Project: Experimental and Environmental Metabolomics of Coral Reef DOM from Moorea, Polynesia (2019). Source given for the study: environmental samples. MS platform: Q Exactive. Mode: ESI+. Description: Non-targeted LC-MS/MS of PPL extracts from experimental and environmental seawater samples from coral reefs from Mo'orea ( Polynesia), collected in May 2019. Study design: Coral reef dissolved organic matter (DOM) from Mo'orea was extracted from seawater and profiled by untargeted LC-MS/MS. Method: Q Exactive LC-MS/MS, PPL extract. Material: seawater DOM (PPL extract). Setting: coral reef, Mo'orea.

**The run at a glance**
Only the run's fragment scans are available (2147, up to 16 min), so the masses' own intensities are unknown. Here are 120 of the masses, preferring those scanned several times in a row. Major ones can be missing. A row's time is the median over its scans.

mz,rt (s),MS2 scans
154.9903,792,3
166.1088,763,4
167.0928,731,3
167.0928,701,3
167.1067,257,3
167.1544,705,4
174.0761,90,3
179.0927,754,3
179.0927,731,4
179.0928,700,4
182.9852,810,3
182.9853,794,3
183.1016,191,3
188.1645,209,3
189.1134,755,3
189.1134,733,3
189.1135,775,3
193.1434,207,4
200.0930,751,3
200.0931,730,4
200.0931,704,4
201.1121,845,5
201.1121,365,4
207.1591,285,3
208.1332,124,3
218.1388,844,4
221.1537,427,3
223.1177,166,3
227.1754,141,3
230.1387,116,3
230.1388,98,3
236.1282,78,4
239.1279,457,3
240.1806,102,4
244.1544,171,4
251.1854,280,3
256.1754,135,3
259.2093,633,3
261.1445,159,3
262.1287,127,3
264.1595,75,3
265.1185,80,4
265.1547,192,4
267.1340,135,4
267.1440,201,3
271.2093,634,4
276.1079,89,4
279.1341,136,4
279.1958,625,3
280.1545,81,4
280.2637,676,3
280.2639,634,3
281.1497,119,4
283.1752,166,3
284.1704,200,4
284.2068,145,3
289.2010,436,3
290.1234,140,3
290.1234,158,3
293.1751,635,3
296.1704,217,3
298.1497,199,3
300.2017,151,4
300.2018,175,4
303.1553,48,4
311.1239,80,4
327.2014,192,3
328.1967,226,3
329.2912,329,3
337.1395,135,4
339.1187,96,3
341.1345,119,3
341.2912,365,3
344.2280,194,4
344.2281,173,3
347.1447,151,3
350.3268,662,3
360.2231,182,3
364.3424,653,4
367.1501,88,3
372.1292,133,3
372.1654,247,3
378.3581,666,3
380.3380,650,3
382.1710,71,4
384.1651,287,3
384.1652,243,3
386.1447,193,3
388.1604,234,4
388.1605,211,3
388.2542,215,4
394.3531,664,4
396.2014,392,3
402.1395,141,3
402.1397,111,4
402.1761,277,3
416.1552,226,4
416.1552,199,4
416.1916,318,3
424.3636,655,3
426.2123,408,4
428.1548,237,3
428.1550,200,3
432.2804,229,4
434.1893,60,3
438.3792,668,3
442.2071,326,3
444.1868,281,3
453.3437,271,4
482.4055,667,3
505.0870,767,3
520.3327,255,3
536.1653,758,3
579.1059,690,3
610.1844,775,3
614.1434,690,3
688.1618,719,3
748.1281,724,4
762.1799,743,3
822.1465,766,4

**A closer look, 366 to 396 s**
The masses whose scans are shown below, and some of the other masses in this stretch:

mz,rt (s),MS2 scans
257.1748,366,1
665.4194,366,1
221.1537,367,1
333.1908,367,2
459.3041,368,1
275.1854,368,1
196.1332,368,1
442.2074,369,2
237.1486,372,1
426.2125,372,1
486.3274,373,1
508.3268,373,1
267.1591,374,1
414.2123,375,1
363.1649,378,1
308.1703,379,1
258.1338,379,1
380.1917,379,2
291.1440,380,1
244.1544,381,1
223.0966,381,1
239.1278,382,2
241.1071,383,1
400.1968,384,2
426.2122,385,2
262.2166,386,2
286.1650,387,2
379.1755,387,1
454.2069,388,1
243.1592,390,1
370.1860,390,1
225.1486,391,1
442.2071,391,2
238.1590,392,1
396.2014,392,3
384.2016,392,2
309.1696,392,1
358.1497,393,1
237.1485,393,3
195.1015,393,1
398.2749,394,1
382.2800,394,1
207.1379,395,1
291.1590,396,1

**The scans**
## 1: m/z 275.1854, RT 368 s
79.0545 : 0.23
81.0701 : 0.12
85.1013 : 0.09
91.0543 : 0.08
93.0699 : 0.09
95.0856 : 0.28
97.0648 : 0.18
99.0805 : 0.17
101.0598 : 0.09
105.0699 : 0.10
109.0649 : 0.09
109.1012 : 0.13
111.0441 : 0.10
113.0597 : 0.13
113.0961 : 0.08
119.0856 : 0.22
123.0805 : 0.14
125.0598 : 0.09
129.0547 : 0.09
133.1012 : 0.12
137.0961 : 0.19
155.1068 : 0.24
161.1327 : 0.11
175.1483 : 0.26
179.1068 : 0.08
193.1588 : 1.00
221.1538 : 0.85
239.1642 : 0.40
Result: Likely formula C14H26O5 ([M+H]+, ion C14H27O5+).
Peak assignments:
- m/z 79.0545 C6H7+
- m/z 81.0701 C6H9+
- m/z 85.1013 C6H13+
- m/z 91.0543 C7H7+
- m/z 93.0699 C7H9+
- m/z 95.0856 C7H11+
- m/z 97.0648 C6H9O+
- m/z 99.0805 C6H11O+
- m/z 101.0598 C5H9O2+
- m/z 105.0699 C8H9+
- m/z 109.0649 C7H9O+
- m/z 109.1012 C8H13+
- m/z 111.0441 C6H7O2+
- m/z 113.0597 C6H9O2+
- m/z 113.0961 C7H13O+
- m/z 119.0856 C9H11+
- m/z 123.0805 C8H11O+
- m/z 125.0598 C7H9O2+
- m/z 129.0547 C6H9O3+
- m/z 133.1012 C10H13+
- m/z 137.0961 C9H13O+
- m/z 155.1068 C9H15O2+
- m/z 161.1327 C12H17+
- m/z 175.1483 C13H19+
- m/z 179.1068 C11H15O2+
- m/z 193.1588 C13H21O+
- m/z 221.1538 C14H21O2+
- m/z 239.1642 C14H23O3+

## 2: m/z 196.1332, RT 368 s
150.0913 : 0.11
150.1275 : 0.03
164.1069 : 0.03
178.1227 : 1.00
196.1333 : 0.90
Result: Ion formula C11H18NO2+; adduct and structure open.
Peak assignments:
- m/z 150.0913 C9H12NO+
- m/z 178.1227 C11H16NO+
- m/z 196.1333 C11H18NO2+ (precursor)

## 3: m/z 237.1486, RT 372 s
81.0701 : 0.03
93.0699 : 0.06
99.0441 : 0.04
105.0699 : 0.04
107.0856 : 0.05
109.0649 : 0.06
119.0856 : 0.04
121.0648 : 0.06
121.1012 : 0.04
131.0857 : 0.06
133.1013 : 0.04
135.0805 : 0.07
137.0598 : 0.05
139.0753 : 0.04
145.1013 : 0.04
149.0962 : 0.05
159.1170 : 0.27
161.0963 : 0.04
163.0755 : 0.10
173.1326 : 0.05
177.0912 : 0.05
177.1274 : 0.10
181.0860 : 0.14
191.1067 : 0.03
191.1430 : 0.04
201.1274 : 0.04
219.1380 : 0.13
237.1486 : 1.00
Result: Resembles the [M+H]+ spectrum of parthenolide (C=C1C(=O)OC2C1CCC(C)=CCCC1(C)OC21, m/z 249.1485); the precursor differs by -C. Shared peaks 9, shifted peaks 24. Ion C14H21O3+, neutral C14H20O3. The formula is firmer than the structure.
Peak assignments:
- m/z 81.0701 C6H9+
- m/z 93.0699 C7H9+
- m/z 105.0699 C8H9+
- m/z 107.0856 C8H11+
- m/z 109.0649 C7H9O+
- m/z 119.0856 C9H11+
- m/z 121.0648 C8H9O+
- m/z 121.1012 C9H13+
- m/z 131.0857 C10H11+
- m/z 133.1013 C10H13+
- m/z 135.0805 C9H11O+
- m/z 137.0598 C8H9O2+
- m/z 139.0753 C8H11O2+
- m/z 145.1013 C11H13+
- m/z 149.0962 C10H13O+
- m/z 159.1170 C12H15+
- m/z 161.0963 C11H13O+
- m/z 163.0755 C10H11O2+
- m/z 173.1326 C13H17+
- m/z 177.0912 C11H13O2+
- m/z 177.1274 C12H17O+
- m/z 191.1067 C12H15O2+
- m/z 191.1430 C13H19O+
- m/z 201.1274 C14H17O+
- m/z 219.1380 C14H19O2+
- m/z 237.1486 C14H21O3+ (precursor)

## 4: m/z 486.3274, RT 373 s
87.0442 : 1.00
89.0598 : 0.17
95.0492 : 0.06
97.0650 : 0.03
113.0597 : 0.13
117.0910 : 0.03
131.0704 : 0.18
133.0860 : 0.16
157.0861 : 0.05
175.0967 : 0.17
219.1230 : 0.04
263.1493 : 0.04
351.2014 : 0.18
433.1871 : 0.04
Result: Likely formula C22H44O10 ([M+NH4]+, ion C22H48NO10+).
Peak assignments:
- m/z 87.0442 C4H7O2+
- m/z 89.0598 C4H9O2+
- m/z 95.0492 C6H7O+
- m/z 113.0597 C6H9O2+
- m/z 131.0704 C6H11O3+
- m/z 133.0860 C6H13O3+
- m/z 157.0861 C8H13O3+
- m/z 175.0967 C8H15O4+

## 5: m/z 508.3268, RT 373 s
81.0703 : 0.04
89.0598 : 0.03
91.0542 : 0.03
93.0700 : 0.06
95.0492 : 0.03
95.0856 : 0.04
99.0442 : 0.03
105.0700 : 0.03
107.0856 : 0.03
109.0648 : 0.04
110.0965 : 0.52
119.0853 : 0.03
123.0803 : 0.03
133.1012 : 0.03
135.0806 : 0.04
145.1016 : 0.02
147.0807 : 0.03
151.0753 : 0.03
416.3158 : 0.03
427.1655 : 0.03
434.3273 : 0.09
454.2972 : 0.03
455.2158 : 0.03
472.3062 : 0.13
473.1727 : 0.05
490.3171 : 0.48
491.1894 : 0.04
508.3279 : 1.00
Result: Ion formula C28H46NO7+; adduct and structure open.
Peak assignments:
- m/z 81.0703 C6H9+
- m/z 91.0542 C7H7+
- m/z 93.0700 C7H9+
- m/z 95.0492 C6H7O+
- m/z 95.0856 C7H11+
- m/z 99.0442 C5H7O2+
- m/z 105.0700 C8H9+
- m/z 107.0856 C8H11+
- m/z 109.0648 C7H9O+
- m/z 110.0965 C7H12N+
- m/z 119.0853 C9H11+
- m/z 123.0803 C8H11O+
- m/z 133.1012 C10H13+
- m/z 135.0806 C9H11O+
- m/z 145.1016 C11H13+
- m/z 147.0807 C10H11O+
- m/z 151.0753 C9H11O2+
- m/z 416.3158 C26H42NO3+
- m/z 434.3273 C26H44NO4+
- m/z 472.3062 C28H42NO5+
- m/z 490.3171 C28H44NO6+
- m/z 508.3279 C28H46NO7+ (precursor)

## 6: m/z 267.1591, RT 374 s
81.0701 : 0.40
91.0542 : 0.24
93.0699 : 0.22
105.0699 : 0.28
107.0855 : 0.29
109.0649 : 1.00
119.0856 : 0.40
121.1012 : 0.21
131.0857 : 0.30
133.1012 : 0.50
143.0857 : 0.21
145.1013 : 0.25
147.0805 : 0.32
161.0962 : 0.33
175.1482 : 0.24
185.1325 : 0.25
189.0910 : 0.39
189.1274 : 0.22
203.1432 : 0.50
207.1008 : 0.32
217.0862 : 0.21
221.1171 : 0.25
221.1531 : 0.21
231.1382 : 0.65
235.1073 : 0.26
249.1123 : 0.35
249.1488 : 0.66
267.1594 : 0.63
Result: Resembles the [M+H]+ spectrum of Damsin (C=C1C(=O)OC2C1CCC(C)C1CCC(=O)C12C, m/z 249.1485); the precursor differs by +H2O. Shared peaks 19, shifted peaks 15. That gives C15H23O4+. The link is tentative.
Peak assignments:
- m/z 81.0701 C6H9+
- m/z 91.0542 C7H7+
- m/z 93.0699 C7H9+
- m/z 105.0699 C8H9+
- m/z 107.0855 C8H11+
- m/z 109.0649 C7H9O+
- m/z 119.0856 C9H11+
- m/z 121.1012 C9H13+
- m/z 131.0857 C10H11+
- m/z 133.1012 C10H13+
- m/z 143.0857 C11H11+
- m/z 145.1013 C11H13+
- m/z 147.0805 C10H11O+
- m/z 161.0962 C11H13O+
- m/z 175.1482 C13H19+
- m/z 185.1325 C14H17+
- m/z 189.0910 C12H13O2+
- m/z 189.1274 C13H17O+
- m/z 203.1432 C14H19O+
- m/z 207.1008 C12H15O3+
- m/z 221.1531 C14H21O2+
- m/z 231.1382 C15H19O2+
- m/z 249.1488 C15H21O3+
- m/z 267.1594 C15H23O4+ (precursor)

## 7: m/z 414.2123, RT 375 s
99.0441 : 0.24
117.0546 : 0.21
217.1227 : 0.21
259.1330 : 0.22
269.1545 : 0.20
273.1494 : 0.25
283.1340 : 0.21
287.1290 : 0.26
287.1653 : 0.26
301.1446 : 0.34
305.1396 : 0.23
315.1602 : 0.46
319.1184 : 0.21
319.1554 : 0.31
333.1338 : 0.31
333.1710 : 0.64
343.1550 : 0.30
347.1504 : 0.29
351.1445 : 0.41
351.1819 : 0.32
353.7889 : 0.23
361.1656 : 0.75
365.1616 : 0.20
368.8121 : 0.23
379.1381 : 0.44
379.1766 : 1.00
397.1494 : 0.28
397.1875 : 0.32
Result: Likely formula C20H28O8 ([M+NH4]+, ion C20H32NO8+).
Peak assignments:
- m/z 99.0441 C5H7O2+
- m/z 117.0546 C5H9O3+
- m/z 217.1227 C14H17O2+
- m/z 269.1545 C18H21O2+
- m/z 273.1494 C17H21O3+
- m/z 283.1340 C18H19O3+
- m/z 287.1290 C17H19O4+
- m/z 287.1653 C18H23O3+
- m/z 301.1446 C18H21O4+
- m/z 305.1396 C17H21O5+
- m/z 315.1602 C19H23O4+
- m/z 319.1184 C17H19O6+
- m/z 333.1338 C18H21O6+
- m/z 333.1710 C19H25O5+
- m/z 343.1550 C20H23O5+
- m/z 347.1504 C19H23O6+
- m/z 351.1445 C18H23O7+
- m/z 361.1656 C20H25O6+
- m/z 379.1766 C20H27O7+

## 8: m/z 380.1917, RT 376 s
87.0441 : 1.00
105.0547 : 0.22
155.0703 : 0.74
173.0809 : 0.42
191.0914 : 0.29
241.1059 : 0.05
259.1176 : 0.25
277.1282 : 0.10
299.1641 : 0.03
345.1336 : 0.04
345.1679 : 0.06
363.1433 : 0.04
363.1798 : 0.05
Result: Likely CC(O)CC(=O)OC(C)CC(=O)OC(C)CC(=O)OC(C)CC(=O)O (C16H26O9, [M+NH4]+).
Peak assignments:
- m/z 87.0441 C4H7O2+
- m/z 105.0547 C4H9O3+
- m/z 155.0703 C8H11O3+
- m/z 173.0809 C8H13O4+
- m/z 191.0914 C8H15O5+
- m/z 259.1176 C12H19O6+
- m/z 277.1282 C12H21O7+
Structure candidates for C16H26O9 [M+NH4]+, most likely first:
- CC(O)CC(=O)OC(C)CC(=O)OC(C)CC(=O)OC(C)CC(=O)O 71%
- something else 29%

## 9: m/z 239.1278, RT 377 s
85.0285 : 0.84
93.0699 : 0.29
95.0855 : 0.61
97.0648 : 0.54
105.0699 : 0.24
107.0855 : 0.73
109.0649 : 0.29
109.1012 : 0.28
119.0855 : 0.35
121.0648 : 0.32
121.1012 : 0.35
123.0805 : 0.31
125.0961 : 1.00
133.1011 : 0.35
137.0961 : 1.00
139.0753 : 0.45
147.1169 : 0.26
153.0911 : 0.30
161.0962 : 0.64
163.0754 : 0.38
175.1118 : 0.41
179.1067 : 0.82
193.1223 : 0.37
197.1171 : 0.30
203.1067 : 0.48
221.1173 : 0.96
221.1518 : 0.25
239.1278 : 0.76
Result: Likely formula C13H18O4 ([M+H]+, ion C13H19O4+).
Peak assignments:
- m/z 85.0285 C4H5O2+
- m/z 93.0699 C7H9+
- m/z 95.0855 C7H11+
- m/z 97.0648 C6H9O+
- m/z 105.0699 C8H9+
- m/z 107.0855 C8H11+
- m/z 109.0649 C7H9O+
- m/z 109.1012 C8H13+
- m/z 119.0855 C9H11+
- m/z 121.0648 C8H9O+
- m/z 121.1012 C9H13+
- m/z 123.0805 C8H11O+
- m/z 125.0961 C8H13O+
- m/z 133.1011 C10H13+
- m/z 137.0961 C9H13O+
- m/z 139.0753 C8H11O2+
- m/z 147.1169 C11H15+
- m/z 153.0911 C9H13O2+
- m/z 161.0962 C11H13O+
- m/z 163.0754 C10H11O2+
- m/z 175.1118 C12H15O+
- m/z 179.1067 C11H15O2+
- m/z 193.1223 C12H17O2+
- m/z 197.1171 C11H17O3+
- m/z 203.1067 C13H15O2+
- m/z 221.1173 C13H17O3+
- m/z 239.1278 C13H19O4+ (precursor)

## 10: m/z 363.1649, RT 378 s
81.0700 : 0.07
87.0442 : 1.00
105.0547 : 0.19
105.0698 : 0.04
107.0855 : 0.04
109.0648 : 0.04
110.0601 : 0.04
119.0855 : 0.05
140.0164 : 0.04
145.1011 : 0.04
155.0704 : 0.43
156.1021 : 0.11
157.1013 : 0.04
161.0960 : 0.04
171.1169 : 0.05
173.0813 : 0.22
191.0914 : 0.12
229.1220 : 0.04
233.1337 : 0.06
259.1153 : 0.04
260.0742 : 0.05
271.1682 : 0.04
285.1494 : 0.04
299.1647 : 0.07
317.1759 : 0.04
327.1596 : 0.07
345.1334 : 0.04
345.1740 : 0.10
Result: Appears at about the same time as scan 8, and the two masses fit one molecule, C16H26O9, as [M+NH4]+ there and [M+H]+ here. So this ion is probably C16H27O9+.
Peak assignments:
- m/z 81.0700 C6H9+
- m/z 87.0442 C4H7O2+
- m/z 105.0547 C4H9O3+
- m/z 119.0855 C9H11+
- m/z 155.0704 C8H11O3+
- m/z 157.1013 C12H13+
- m/z 161.0960 C11H13O+
- m/z 171.1169 C13H15+
- m/z 173.0813 C8H13O4+
- m/z 191.0914 C8H15O5+
Structure candidates for C16H26O9 [M+H]+, most likely first:
- CC(O)CC(=O)OC(C)CC(=O)OC(C)CC(=O)OC(C)CC(=O)O 50%
- something else 50%

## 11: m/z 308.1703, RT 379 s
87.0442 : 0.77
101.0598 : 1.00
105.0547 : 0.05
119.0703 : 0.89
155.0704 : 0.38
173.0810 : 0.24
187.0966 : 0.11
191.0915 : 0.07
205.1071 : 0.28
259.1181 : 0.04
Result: Tentatively COC(=O)CC(C)OC(=O)CC(C)OC(=O)CC(C)O (C13H22O7, [M+NH4]+). Class: Carboxylic acids and derivatives.
Peak assignments:
- m/z 87.0442 C4H7O2+
- m/z 101.0598 C5H9O2+
- m/z 105.0547 C4H9O3+
- m/z 119.0703 C5H11O3+
- m/z 155.0704 C8H11O3+
- m/z 173.0810 C8H13O4+
- m/z 187.0966 C9H15O4+
- m/z 191.0915 C8H15O5+
- m/z 205.1071 C9H17O5+
Structure candidates for C13H22O7 [M+NH4]+, most likely first:
- COC(=O)CC(C)OC(=O)CC(C)OC(=O)CC(C)O 51%
- something else 49%

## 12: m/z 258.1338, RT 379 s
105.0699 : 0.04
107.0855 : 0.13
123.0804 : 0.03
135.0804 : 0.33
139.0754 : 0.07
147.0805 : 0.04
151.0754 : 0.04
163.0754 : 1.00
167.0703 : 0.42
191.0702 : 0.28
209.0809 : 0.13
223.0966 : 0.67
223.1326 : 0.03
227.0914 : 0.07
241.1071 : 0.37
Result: Likely formula C12H16O5 ([M+NH4]+, ion C12H20NO5+).
Peak assignments:
- m/z 105.0699 C8H9+
- m/z 107.0855 C8H11+
- m/z 135.0804 C9H11O+
- m/z 139.0754 C8H11O2+
- m/z 147.0805 C10H11O+
- m/z 163.0754 C10H11O2+
- m/z 167.0703 C9H11O3+
- m/z 191.0702 C11H11O3+
- m/z 209.0809 C11H13O4+
- m/z 223.0966 C12H15O4+
- m/z 227.0914 C11H15O5+
- m/z 241.1071 C12H17O5+

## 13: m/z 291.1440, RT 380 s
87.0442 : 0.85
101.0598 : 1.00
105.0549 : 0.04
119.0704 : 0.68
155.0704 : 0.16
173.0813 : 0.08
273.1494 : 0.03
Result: Appears at about the same time as scan 11, and together they fit one molecule, C13H22O7, as [M+NH4]+ there and [M+H]+ here. That would make the ion C13H23O7+.
Peak assignments:
- m/z 87.0442 C4H7O2+
- m/z 101.0598 C5H9O2+
- m/z 105.0549 C4H9O3+
- m/z 119.0704 C5H11O3+
- m/z 155.0704 C8H11O3+
- m/z 173.0813 C8H13O4+

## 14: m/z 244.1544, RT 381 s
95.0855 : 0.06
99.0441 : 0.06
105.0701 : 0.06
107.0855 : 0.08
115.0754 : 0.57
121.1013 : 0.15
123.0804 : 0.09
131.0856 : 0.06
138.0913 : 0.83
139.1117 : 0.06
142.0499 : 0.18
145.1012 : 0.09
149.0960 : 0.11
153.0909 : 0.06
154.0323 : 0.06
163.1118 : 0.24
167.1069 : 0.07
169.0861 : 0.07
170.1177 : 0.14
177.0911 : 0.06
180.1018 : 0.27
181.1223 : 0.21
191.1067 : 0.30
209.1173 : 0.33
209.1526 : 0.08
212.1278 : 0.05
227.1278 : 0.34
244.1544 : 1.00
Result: Ion formula C12H22NO4+; adduct and structure open.
Peak assignments:
- m/z 95.0855 C7H11+
- m/z 99.0441 C5H7O2+
- m/z 105.0701 C8H9+
- m/z 107.0855 C8H11+
- m/z 115.0754 C6H11O2+
- m/z 121.1013 C9H13+
- m/z 123.0804 C8H11O+
- m/z 131.0856 C10H11+
- m/z 138.0913 C8H12NO+
- m/z 139.1117 C9H15O+
- m/z 142.0499 C6H8NO3+
- m/z 145.1012 C11H13+
- m/z 149.0960 C10H13O+
- m/z 153.0909 C9H13O2+
- m/z 163.1118 C11H15O+
- m/z 167.1069 C10H15O2+
- m/z 169.0861 C9H13O3+
- m/z 170.1177 C9H16NO2+
- m/z 177.0911 C11H13O2+
- m/z 180.1018 C10H14NO2+
- m/z 181.1223 C11H17O2+
- m/z 191.1067 C12H15O2+
- m/z 209.1173 C12H17O3+
- m/z 212.1278 C11H18NO3+
- m/z 227.1278 C12H19O4+
- m/z 244.1544 C12H22NO4+ (precursor)

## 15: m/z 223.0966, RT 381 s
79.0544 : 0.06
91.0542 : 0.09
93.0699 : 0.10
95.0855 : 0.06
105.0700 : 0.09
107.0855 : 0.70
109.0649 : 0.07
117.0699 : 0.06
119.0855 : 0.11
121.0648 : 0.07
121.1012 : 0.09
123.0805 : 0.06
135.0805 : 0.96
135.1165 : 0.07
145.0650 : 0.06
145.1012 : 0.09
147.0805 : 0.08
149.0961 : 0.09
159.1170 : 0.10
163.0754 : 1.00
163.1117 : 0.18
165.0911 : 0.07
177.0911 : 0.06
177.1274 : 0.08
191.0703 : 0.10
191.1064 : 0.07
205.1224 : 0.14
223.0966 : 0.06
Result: Comes out with scan 12, and the two masses fit one molecule, C12H16O5, as [M+NH4]+ there and [M+H-H2O]+ here. The ion is then C12H15O4+.
Peak assignments:
- m/z 79.0544 C6H7+
- m/z 91.0542 C7H7+
- m/z 93.0699 C7H9+
- m/z 95.0855 C7H11+
- m/z 105.0700 C8H9+
- m/z 107.0855 C8H11+
- m/z 109.0649 C7H9O+
- m/z 117.0699 C9H9+
- m/z 119.0855 C9H11+
- m/z 121.0648 C8H9O+
- m/z 121.1012 C9H13+
- m/z 123.0805 C8H11O+
- m/z 135.0805 C9H11O+
- m/z 135.1165 C10H15+
- m/z 145.0650 C10H9O+
- m/z 145.1012 C11H13+
- m/z 147.0805 C10H11O+
- m/z 149.0961 C10H13O+
- m/z 163.0754 C10H11O2+
- m/z 165.0911 C10H13O2+
- m/z 177.0911 C11H13O2+
- m/z 191.0703 C11H11O3+
- m/z 223.0966 C12H15O4+ (precursor)

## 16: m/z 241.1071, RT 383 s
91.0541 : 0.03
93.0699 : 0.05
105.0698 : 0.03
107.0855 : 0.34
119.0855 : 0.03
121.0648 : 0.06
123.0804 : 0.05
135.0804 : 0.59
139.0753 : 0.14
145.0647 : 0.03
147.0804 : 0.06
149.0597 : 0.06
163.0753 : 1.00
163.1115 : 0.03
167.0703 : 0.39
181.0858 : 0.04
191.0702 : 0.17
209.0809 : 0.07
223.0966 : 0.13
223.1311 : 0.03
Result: Elutes with scan 12, and together they fit one molecule, C12H16O5, as [M+NH4]+ there and [M+H]+ here. So this ion is probably C12H17O5+.
Peak assignments:
- m/z 93.0699 C7H9+
- m/z 107.0855 C8H11+
- m/z 121.0648 C8H9O+
- m/z 123.0804 C8H11O+
- m/z 135.0804 C9H11O+
- m/z 139.0753 C8H11O2+
- m/z 147.0804 C10H11O+
- m/z 149.0597 C9H9O2+
- m/z 163.0753 C10H11O2+
- m/z 167.0703 C9H11O3+
- m/z 181.0858 C10H13O3+
- m/z 191.0702 C11H11O3+
- m/z 209.0809 C11H13O4+
- m/z 223.0966 C12H15O4+

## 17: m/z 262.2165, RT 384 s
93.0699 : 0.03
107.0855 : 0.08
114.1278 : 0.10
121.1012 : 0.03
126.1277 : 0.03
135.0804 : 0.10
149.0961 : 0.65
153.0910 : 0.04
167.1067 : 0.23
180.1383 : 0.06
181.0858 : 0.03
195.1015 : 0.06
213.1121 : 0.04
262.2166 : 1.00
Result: Ion formula C17H28NO+; adduct and structure open.
Peak assignments:
- m/z 93.0699 C7H9+
- m/z 107.0855 C8H11+
- m/z 114.1278 C7H16N+
- m/z 121.1012 C9H13+
- m/z 135.0804 C9H11O+
- m/z 149.0961 C10H13O+
- m/z 180.1383 C11H18NO+
- m/z 262.2166 C17H28NO+ (precursor)

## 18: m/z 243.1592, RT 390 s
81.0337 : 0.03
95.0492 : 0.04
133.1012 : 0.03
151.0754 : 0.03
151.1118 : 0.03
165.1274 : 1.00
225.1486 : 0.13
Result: Ion formula C13H23O4+; adduct and structure open.
Peak assignments:
- m/z 95.0492 C6H7O+
- m/z 165.1274 C11H17O+
- m/z 225.1486 C13H21O3+

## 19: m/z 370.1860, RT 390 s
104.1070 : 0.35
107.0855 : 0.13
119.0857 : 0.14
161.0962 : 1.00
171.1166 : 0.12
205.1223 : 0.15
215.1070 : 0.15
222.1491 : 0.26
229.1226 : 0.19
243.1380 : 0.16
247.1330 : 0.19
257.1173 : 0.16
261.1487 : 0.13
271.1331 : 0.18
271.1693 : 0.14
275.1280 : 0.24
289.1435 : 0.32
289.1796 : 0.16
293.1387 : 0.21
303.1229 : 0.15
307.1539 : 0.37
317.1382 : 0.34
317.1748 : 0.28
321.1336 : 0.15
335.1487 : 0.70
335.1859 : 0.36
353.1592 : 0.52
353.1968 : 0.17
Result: Ion formula C18H28NO7+; adduct and structure open.
Peak assignments:
- m/z 107.0855 C8H11+
- m/z 119.0857 C9H11+
- m/z 161.0962 C11H13O+
- m/z 171.1166 C13H15+
- m/z 205.1223 C13H17O2+
- m/z 222.1491 C13H20NO2+
- m/z 229.1226 C15H17O2+
- m/z 243.1380 C16H19O2+
- m/z 247.1330 C15H19O3+
- m/z 257.1173 C16H17O3+
- m/z 261.1487 C16H21O3+
- m/z 271.1331 C17H19O3+
- m/z 275.1280 C16H19O4+
- m/z 289.1435 C17H21O4+
- m/z 293.1387 C16H21O5+
- m/z 303.1229 C17H19O5+
- m/z 307.1539 C17H23O5+
- m/z 317.1382 C18H21O5+
- m/z 321.1336 C17H21O6+
- m/z 335.1487 C18H23O6+
- m/z 353.1592 C18H25O7+

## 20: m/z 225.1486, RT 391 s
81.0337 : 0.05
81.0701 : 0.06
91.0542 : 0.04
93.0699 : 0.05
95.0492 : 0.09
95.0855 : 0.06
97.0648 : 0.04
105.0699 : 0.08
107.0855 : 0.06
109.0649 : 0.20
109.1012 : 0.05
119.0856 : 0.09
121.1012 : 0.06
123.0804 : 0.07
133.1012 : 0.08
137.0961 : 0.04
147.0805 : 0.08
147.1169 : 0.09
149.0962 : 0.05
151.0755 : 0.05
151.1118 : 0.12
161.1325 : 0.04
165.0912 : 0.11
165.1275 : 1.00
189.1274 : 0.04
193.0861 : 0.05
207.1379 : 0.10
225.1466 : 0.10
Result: Ion formula C13H21O3+; adduct and structure open.
Peak assignments:
- m/z 81.0337 C5H5O+
- m/z 81.0701 C6H9+
- m/z 93.0699 C7H9+
- m/z 95.0492 C6H7O+
- m/z 95.0855 C7H11+
- m/z 97.0648 C6H9O+
- m/z 105.0699 C8H9+
- m/z 107.0855 C8H11+
- m/z 109.0649 C7H9O+
- m/z 109.1012 C8H13+
- m/z 119.0856 C9H11+
- m/z 121.1012 C9H13+
- m/z 123.0804 C8H11O+
- m/z 133.1012 C10H13+
- m/z 147.0805 C10H11O+
- m/z 147.1169 C11H15+
- m/z 149.0962 C10H13O+
- m/z 151.0755 C9H11O2+
- m/z 151.1118 C10H15O+
- m/z 161.1325 C12H17+
- m/z 165.0912 C10H13O2+
- m/z 165.1275 C11H17O+
- m/z 189.1274 C13H17O+
- m/z 207.1379 C13H19O2+
- m/z 225.1466 C13H21O3+ (precursor)

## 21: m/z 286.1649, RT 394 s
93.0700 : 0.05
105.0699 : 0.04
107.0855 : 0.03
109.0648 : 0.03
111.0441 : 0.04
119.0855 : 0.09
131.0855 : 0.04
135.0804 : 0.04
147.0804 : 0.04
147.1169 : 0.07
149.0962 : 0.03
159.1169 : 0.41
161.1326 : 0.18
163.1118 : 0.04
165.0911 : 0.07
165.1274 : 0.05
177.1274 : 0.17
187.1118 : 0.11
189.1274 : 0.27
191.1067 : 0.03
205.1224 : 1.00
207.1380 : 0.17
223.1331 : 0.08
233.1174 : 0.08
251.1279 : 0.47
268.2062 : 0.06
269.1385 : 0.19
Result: Likely formula C14H20O5 ([M+NH4]+, ion C14H24NO5+).
Peak assignments:
- m/z 93.0700 C7H9+
- m/z 105.0699 C8H9+
- m/z 119.0855 C9H11+
- m/z 147.1169 C11H15+
- m/z 159.1169 C12H15+
- m/z 161.1326 C12H17+
- m/z 163.1118 C11H15O+
- m/z 165.0911 C10H13O2+
- m/z 165.1274 C11H17O+
- m/z 177.1274 C12H17O+
- m/z 187.1118 C13H15O+
- m/z 189.1274 C13H17O+
- m/z 205.1224 C13H17O2+
- m/z 207.1380 C13H19O2+
- m/z 223.1331 C13H19O3+
- m/z 233.1174 C14H17O3+
- m/z 251.1279 C14H19O4+
- m/z 269.1385 C14H21O5+

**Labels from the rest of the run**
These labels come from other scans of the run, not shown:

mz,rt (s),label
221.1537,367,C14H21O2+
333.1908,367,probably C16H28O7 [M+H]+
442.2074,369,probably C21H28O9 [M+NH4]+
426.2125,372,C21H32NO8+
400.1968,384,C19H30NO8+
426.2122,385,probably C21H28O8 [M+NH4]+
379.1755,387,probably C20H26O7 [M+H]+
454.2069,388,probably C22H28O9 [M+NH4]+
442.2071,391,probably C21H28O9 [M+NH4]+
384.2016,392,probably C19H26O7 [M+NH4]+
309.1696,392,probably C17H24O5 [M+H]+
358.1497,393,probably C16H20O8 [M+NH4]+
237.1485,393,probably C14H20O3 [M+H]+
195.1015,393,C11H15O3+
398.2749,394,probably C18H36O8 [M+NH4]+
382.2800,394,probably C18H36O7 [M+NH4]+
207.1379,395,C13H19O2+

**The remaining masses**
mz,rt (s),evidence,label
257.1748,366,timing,probably [M+H-H2O]+ of the molecule that gives 275.1854 (C14H26O5)
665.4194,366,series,"probably an ethoxylated polymer, in a series 44.026 Da apart in neutral mass"
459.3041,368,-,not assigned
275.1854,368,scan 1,probably C14H26O5 [M+H]+
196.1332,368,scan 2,C11H18NO2+
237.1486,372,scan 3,probably C14H20O3 [M+H]+
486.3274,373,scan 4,probably C22H44O10 [M+NH4]+
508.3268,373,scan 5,C28H46NO7+
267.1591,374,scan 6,C15H23O4+
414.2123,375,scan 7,probably C20H28O8 [M+NH4]+
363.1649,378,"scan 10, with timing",probably [M+H]+ of the molecule that gives 380.1917 (C16H26O9)
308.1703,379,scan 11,"tentatively COC(=O)CC(C)OC(=O)CC(C)OC(=O)CC(C)O, C13H22O7 [M+NH4]+"
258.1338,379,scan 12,probably C12H16O5 [M+NH4]+
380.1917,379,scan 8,"likely CC(O)CC(=O)OC(C)CC(=O)OC(C)CC(=O)OC(C)CC(=O)O, C16H26O9 [M+NH4]+"
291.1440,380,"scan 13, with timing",probably [M+H]+ of the molecule that gives 308.1703 (tentatively COC(=O)CC(C)OC(=O)CC(C)OC(=O)CC(C)O)
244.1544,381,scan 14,C12H22NO4+
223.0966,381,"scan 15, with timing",probably [M+H-H2O]+ of the molecule that gives 258.1338 (C12H16O5)
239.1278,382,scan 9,probably C13H18O4 [M+H]+
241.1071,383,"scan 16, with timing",probably [M+H]+ of the molecule that gives 258.1338 (C12H16O5)
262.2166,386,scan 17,C17H28NO+
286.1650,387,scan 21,probably C14H20O5 [M+NH4]+
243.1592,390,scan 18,C13H23O4+
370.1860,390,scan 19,C18H28NO7+
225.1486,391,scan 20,C13H21O3+
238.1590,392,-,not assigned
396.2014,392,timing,probably [M+NH4]+ of the molecule that gives 379.1755 (C20H26O7)
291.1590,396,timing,probably [M+H-H2O]+ of the molecule that gives 309.1696 (C17H24O5)

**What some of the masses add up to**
- At 368 s, 2 masses probably come from one molecule, C14H26O5: 275.1854 [M+H]+ and 257.1748 [M+H-H2O]+.
- At 379 s, 2 masses probably come from one molecule, tentatively COC(=O)CC(C)OC(=O)CC(C)OC(=O)CC(C)O (C13H22O7): 308.1703 [M+NH4]+ and 291.1440 [M+H]+.
- At 379 s, 3 masses probably come from one molecule, C12H16O5: 258.1338 [M+NH4]+, 241.1071 [M+H]+ and 223.0966 [M+H-H2O]+.
- At 379 s, 2 masses probably come from one molecule, likely CC(O)CC(=O)OC(C)CC(=O)OC(C)CC(=O)OC(C)CC(=O)O (C16H26O9): 380.1917 [M+NH4]+ and 363.1649 [M+H]+.
- At 387 s, 2 masses probably come from one molecule, C20H26O7: 379.1755 [M+H]+ and 396.2014 [M+NH4]+.
- At 392 s, 2 masses probably come from one molecule, C17H24O5: 309.1696 [M+H]+ and 291.1590 [M+H-H2O]+.